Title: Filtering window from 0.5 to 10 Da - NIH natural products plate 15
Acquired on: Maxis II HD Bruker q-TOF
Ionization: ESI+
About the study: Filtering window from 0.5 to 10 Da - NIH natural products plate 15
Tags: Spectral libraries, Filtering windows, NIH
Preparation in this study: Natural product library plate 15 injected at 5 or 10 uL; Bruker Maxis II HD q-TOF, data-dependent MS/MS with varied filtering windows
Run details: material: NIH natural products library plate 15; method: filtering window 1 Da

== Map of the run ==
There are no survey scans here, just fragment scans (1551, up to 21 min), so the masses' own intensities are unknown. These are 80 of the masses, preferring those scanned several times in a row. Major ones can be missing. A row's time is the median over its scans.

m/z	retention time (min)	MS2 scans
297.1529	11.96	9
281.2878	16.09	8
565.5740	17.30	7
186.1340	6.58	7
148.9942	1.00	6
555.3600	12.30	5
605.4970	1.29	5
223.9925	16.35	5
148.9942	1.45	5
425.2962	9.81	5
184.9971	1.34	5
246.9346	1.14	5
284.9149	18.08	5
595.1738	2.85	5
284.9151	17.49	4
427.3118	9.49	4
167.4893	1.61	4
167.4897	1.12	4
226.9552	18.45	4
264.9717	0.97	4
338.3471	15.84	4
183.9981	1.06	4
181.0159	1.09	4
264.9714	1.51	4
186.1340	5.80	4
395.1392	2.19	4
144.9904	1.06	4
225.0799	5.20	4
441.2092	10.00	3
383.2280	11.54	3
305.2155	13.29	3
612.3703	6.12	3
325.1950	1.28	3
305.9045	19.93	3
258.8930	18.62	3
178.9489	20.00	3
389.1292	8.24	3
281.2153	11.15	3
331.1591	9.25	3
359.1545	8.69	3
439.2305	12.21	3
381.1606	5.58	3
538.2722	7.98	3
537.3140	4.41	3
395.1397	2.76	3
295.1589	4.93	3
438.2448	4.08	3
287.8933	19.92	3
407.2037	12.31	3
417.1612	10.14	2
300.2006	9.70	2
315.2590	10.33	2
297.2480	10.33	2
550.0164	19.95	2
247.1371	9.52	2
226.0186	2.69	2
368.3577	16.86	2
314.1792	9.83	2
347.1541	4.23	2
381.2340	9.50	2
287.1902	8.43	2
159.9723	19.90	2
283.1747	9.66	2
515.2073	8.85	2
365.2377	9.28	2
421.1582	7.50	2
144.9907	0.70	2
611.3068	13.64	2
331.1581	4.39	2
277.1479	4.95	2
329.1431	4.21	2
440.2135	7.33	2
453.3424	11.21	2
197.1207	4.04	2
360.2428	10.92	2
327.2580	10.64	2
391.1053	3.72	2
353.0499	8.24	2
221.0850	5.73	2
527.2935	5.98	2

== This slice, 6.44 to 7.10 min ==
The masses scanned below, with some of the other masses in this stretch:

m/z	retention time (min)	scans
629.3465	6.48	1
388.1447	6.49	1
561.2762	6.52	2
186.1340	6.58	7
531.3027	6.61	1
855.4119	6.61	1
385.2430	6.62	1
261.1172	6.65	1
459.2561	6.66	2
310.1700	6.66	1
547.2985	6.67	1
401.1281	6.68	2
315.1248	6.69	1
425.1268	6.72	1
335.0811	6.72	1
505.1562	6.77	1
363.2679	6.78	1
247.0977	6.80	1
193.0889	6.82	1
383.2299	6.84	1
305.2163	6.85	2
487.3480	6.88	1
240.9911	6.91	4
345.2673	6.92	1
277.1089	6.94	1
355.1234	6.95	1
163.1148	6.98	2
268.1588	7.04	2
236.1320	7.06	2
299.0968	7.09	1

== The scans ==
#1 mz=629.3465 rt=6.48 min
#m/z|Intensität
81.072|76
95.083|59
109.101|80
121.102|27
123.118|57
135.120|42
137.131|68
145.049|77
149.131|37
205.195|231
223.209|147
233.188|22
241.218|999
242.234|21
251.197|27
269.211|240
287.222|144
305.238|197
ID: Mass differences fit C12H20O10 to 305.238. Low-mass fragments fit 123.118 C9H15+, 109.101 C8H13+.

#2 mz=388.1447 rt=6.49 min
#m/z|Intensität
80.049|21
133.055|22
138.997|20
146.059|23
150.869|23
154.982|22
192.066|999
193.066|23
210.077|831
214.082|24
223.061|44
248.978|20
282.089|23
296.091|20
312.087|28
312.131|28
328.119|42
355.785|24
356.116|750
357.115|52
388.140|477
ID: Tentatively CC=Cc1[nH]cc(C(=O)c2c(OC)cc(OC)cc2C(=O)OC)c(=O)c1OC (C20H21NO7, [M+H]+).
Fragment ions: 192.066: C10H10NO3+ | 210.077: C10H12NO4+ | 223.061: C11H11O5+ | 328.119: C18H18NO5+ (C2H4O2 lost) | 356.116: C19H18NO6+ (CH4O lost) | 388.140: C20H22NO7+ (precursor)
Structure candidates for C20H21NO7 [M+H]+, most likely first: CC=Cc1[nH]cc(C(=O)c2c(OC)cc(OC)cc2C(=O)OC)c(=O)c1OC, p=0.56 | something else, p=0.44

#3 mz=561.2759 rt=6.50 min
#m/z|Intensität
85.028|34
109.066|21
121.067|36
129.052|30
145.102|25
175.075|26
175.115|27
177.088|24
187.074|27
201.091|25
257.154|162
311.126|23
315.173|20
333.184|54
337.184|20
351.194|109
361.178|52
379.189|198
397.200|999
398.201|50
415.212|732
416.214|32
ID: Ion C30H41O10+, likely [M+H]+ of C30H40O10; structure open. This scan alone may not settle the call.
Fragment ions: 257.154: C17H21O2+ | 333.184: C23H25O2+ | 351.194: C23H27O3+ | 379.189: C24H27O4+ | 397.200: C24H29O5+ | 415.212: C24H31O6+

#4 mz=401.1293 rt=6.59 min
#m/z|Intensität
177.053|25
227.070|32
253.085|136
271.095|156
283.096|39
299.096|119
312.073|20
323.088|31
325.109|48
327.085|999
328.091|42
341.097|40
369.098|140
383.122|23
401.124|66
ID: Ion C21H21O8+, likely [M+H]+ of C21H20O8; structure open.
Fragment ions: 253.085: C16H13O3+ | 271.095: C16H15O4+ | 325.109: C19H17O5+ (C2H4O3 lost) | 327.085: C18H15O6+ (C3H6O2 lost) | 369.098: C20H17O7+ (CH4O lost) | 401.124: C21H21O8+ (precursor)

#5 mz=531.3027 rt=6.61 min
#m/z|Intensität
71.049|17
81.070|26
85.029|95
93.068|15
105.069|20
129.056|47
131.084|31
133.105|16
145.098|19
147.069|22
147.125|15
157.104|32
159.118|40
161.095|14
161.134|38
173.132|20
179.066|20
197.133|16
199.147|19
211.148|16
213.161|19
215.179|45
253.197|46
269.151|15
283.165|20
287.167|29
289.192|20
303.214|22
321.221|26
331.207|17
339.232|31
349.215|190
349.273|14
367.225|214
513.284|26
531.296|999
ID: [M+H]+ of C30H42O8; probably Proscillaridin, CC1OC(OC2C=C3CCC4C(CCC5(C)C(c6ccc(=O)oc6)CCC45O)C3(C)CC2)C(O)C(O)C1O or a near isomer.
Fragment ions: 71.049: C4H7O+ | 81.070: C6H9+ | 85.029: C4H5O2+ | 105.069: C8H9+ | 159.118: C12H15+ | 161.134: C12H17+ | 173.132: C13H17+ | 197.133: C15H17+ | 211.148: C16H19+ | 215.179: C16H23+ | 253.197: C19H25+ | 287.167: C18H23O3+ | 321.221: C23H29O+ | 339.232: C23H31O2+ | 349.215: C24H29O2+ | 349.273: C22H37O3+ | 367.225: C24H31O3+ | 513.284: C30H41O7+ (H2O lost) | 531.296: C30H43O8+ (precursor)
Structure candidates, most likely first: Proscillaridin, CC1OC(OC2C=C3CCC4C(CCC5(C)C(c6ccc(=O)oc6)CCC45O)C3(C)CC2)C(O)C(O)C1O as [M+H]+, p=0.48 | CC1OC(OC2CCC3(C)C4CCC5(C)C(c6ccc(=O)oc6)CCC5(O)C4CCC3(O)C2)C(O)C(O)C1O as [M+H-H2O]+, p=0.11 | CC1OC(OC2CCC=C3CCC4C(CCC5(C)C(c6ccc(=O)oc6)CCC45O)C32C)C(O)C(O)C1O as [M+H]+, p=0.10 | CC1OC(OC2C=C3CCC4C(CCC5(C)C6CCC45OC=C6C=CC(=O)O)C3(C)CC2)C(O)C(O)C1O as [M+H]+, p=0.06 | something else, p=0.25

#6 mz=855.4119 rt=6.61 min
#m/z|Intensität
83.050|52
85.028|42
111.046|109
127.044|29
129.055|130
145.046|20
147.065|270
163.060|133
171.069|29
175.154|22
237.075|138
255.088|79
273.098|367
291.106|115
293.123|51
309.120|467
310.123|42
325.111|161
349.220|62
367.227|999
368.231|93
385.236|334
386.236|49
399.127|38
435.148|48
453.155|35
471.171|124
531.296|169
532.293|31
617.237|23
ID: Ion C42H63O18+, likely [M+H]+ of C42H62O18; structure open. Class: Steroids and steroid derivatives.
Fragment ions: 83.050: C5H7O+ | 85.028: C4H5O2+ | 129.055: C6H9O3+ | 147.065: C6H11O4+ | 163.060: C6H11O5+ | 237.075: C12H13O5+ | 255.088: C12H15O6+ | 273.098: C12H17O7+ | 291.106: C12H19O8+ | 293.123: C12H21O8+ | 309.120: C12H21O9+ | 325.111: C12H21O10+ | 349.220: C17H33O7+ | 367.227: C24H31O3+ | 385.236: C24H33O4+ | 471.171: C18H31O14+ | 531.296: C30H43O8+
Structure candidates for C42H62O18 [M+H]+, most likely first: Glucoscillaren A, CC1OC(OC2C=C3CCC4C(CCC5(C)C(c6ccc(=O)oc6)CCC45O)C3(C)CC2)C(O)C(O)C1OC1OC(CO)C(OC2OC(CO)C(O)C(O)C2O)C(O)C1O, p=0.43 | CC1OC(OC2C(OC3C(O)C(CO)OC(OC4C=C5CCC6C(CCC7(C)C(c8ccc(=O)oc8)CCC67O)C5(C)CC4)C3O)OC(CO)C(O)C2O)C(O)C(O)C1O, p=0.12 | CC1OC(OC2C(CO)OC(OC3C(CO)OC(OC4C=C5CCC6C(CCC7(C)C(c8ccc(=O)oc8)CCC67O)C5(C)CC4)C(O)C3O)C(O)C2O)C(O)C(O)C1O, p=0.08 | something else, p=0.37

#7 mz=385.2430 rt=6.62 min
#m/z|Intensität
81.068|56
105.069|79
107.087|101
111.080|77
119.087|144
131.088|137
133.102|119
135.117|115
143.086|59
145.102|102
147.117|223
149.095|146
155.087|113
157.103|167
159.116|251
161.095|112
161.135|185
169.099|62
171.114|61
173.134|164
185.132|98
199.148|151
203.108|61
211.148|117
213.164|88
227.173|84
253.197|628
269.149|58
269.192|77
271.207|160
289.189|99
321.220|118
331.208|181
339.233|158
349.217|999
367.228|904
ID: [M+H]+ of C24H32O4; probably Resibufogenin, CC12CCC(O)CC1CCC1C2CCC2(C)C(c3ccc(=O)oc3)CC3OC312 or a near isomer. This scan alone may not settle the call.
Fragment ions: 105.069: C8H9+ | 107.087: C8H11+ | 111.080: C7H11O+ | 119.087: C9H11+ | 133.102: C10H13+ | 135.117: C10H15+ | 143.086: C11H11+ | 145.102: C11H13+ | 147.117: C11H15+ | 155.087: C12H11+ | 159.116: C12H15+ | 173.134: C13H17+ | 185.132: C14H17+ | 199.148: C15H19+ | 203.108: C13H15O2+ | 211.148: C16H19+ | 213.164: C16H21+ | 253.197: C19H25+ | 269.192: C19H25O+ | 271.207: C19H27O+ | 321.220: C23H29O+ (CH2O2 + H2O lost) | 331.208: C24H27O+ (3 H2O lost) | 339.233: C23H31O2+ (CH2O2 lost) | 349.217: C24H29O2+ (2 H2O lost) | 367.228: C24H31O3+ (H2O lost)
Structure candidates for C24H32O4 [M+H]+, most likely first: Resibufogenin, CC12CCC(O)CC1CCC1C2CCC2(C)C(c3ccc(=O)oc3)CC3OC312, p=0.43 | Scillarenin, CC12CCC(O)C=C1CCC1C2CCC2(C)C(c3ccc(=O)oc3)CCC12O, p=0.12 | CC12CCC3C(CCC4CC(O)CCC43C)C1=CC(O)C2c1ccc(=O)oc1, p=0.10 | CC12CCC3C(CCC4(O)CC(O)CCC34C)C1=CCC2c1ccc(=O)oc1, p=0.07 | CC12CCC(O)CC1CCC1C2CCC2(C)C(c3ccc(=O)oc3)CC(=O)C12, p=0.04 | something else, p=0.24

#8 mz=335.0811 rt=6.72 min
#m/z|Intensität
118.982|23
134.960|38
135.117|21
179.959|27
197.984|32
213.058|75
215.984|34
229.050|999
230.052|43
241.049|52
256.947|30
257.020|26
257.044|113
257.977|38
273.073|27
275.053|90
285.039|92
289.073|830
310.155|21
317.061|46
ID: Ion C16H16ClN2O4+, likely [M+H]+ of C16H15ClN2O4; structure open.
Fragment ions: 229.050: C13H9O4+ | 241.049: C14H9O4+ (C2H7ClN2 lost) | 289.073: C15H14ClN2O2+ (CH2O2 lost)
Structure candidates for C16H15ClN2O4 [M+H]+, most likely first: COC(=O)C(O)C(=O)Nc1ccc(Cl)cc1Nc1ccccc1 (in silico), p=0.12 | something else, p=0.88

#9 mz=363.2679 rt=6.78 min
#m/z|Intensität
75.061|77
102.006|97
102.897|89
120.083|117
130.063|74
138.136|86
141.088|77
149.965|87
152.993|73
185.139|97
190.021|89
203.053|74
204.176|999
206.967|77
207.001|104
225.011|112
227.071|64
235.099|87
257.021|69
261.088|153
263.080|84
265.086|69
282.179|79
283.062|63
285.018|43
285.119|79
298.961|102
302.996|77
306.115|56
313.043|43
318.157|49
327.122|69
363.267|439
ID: Ion C21H35N2O3+, likely [M+H]+ of C21H34N2O3; structure open. This scan alone may not settle the call.
Fragment ions: 204.176: C14H22N+ | 363.267: C21H35N2O3+ (precursor)
Structure candidates for C21H34N2O3 [M+H]+, most likely first: CCCCCCNC(Cc1ccccc1)C(=O)NC(CC(C)C)C(=O)O (in silico), p=0.10 | something else, p=0.90

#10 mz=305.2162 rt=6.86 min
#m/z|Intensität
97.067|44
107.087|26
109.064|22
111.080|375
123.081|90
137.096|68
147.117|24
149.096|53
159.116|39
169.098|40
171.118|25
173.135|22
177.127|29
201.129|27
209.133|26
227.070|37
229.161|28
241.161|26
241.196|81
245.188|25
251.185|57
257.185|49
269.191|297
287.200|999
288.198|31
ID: Best ion formula, uncertain: C19H29O3+.
Fragment ions: 111.080: C7H11O+ | 123.081: C8H11O+ | 137.096: C9H13O+ | 149.096: C10H13O+ | 241.196: C18H25+ (CH2O2 + H2O lost) | 269.191: C19H25O+ (2 H2O lost) | 287.200: C19H27O2+ (H2O lost)

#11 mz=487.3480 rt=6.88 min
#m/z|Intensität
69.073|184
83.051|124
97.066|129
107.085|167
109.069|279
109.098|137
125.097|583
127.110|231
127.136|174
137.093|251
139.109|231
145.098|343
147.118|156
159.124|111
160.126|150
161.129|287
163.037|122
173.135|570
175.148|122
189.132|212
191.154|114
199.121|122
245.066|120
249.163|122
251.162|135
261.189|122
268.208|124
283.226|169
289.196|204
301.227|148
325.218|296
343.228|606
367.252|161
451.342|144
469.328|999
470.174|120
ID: Low-mass fragments fit 147.118 C11H15+, 125.097 C8H13O+, 97.066 C6H9O+, 83.051 C5H7O+.

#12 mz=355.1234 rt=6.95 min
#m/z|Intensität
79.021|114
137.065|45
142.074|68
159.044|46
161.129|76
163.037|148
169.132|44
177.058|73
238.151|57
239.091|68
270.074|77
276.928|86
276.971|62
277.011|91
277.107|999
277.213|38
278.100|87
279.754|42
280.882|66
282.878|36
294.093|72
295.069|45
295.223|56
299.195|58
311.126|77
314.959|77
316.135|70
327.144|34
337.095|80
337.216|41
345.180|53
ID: Tentative formulas, best first: C18H19N4O2S+, score 0.09.

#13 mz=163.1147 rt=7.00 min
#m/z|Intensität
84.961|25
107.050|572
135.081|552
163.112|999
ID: Ion C11H15O+, likely [M+H]+ of C11H14O; structure open.
Fragment ions: 107.050: C7H7O+ (C4H8 lost) | 135.081: C9H11O+ (C2H4 lost) | 163.112: C11H15O+ (precursor)

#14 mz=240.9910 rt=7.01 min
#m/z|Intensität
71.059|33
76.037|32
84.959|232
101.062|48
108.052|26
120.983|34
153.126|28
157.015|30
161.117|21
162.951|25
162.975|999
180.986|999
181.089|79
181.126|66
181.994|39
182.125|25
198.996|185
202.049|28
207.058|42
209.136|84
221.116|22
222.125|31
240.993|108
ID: Likely inorganic or metal-containing ion.

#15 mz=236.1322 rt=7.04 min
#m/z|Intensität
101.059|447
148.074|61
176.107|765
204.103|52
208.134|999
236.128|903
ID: Ion C13H18NO3+, likely [M+H]+ of C13H17NO3; structure open.
Fragment ions: 101.059: C5H9O2+ | 176.107: C11H14NO+ (C2H4O2 lost) | 204.103: C12H14NO2+ (CH4O lost) | 208.134: C12H18NO2+ (CO lost) | 236.128: C13H18NO3+ (precursor)

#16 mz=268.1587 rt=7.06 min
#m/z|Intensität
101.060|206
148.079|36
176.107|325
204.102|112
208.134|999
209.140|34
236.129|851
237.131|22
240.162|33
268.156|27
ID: Ion C14H22NO4+, likely [M+H]+ of C14H21NO4; structure open.
Fragment ions: 101.060: C5H9O2+ | 176.107: C11H14NO+ (C3H8O3 lost) | 204.102: C12H14NO2+ | 208.134: C12H18NO2+ (C2H4O2 lost) | 236.129: C13H18NO3+ (CH4O lost) | 268.156: C14H22NO4+ (precursor)

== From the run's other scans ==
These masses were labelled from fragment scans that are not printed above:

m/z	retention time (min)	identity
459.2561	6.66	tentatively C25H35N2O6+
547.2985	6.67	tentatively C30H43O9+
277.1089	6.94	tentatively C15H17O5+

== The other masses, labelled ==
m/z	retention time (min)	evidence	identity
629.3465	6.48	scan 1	no label
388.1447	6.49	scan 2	tentatively CC=Cc1[nH]cc(C(=O)c2c(OC)cc(OC)cc2C(=O)OC)c(=O)c1OC, C20H21NO7 [M+H]+
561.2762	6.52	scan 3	probably C30H40O10 [M+H]+
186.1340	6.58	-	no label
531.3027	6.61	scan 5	likely Proscillaridin or an isomer, C30H42O8 [M+H]+
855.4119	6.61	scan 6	probably C42H62O18 [M+H]+
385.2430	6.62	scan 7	likely Resibufogenin or an isomer, C24H32O4 [M+H]+
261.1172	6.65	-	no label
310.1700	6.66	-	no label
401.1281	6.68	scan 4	probably C21H20O8 [M+H]+
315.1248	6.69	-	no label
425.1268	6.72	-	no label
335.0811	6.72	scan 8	probably C16H15ClN2O4 [M+H]+
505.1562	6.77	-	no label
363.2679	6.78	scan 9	probably C21H34N2O3 [M+H]+
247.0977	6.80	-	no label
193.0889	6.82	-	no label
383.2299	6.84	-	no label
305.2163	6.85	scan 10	tentatively C19H29O3+
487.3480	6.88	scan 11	no label
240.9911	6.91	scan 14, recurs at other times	probably an inorganic or metal-containing ion (perhaps background, or a peak's tail)
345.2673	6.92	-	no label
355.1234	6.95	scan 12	no label
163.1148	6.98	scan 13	probably C11H14O [M+H]+
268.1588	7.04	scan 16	probably C14H21NO4 [M+H]+
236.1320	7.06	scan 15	probably C13H17NO3 [M+H]+
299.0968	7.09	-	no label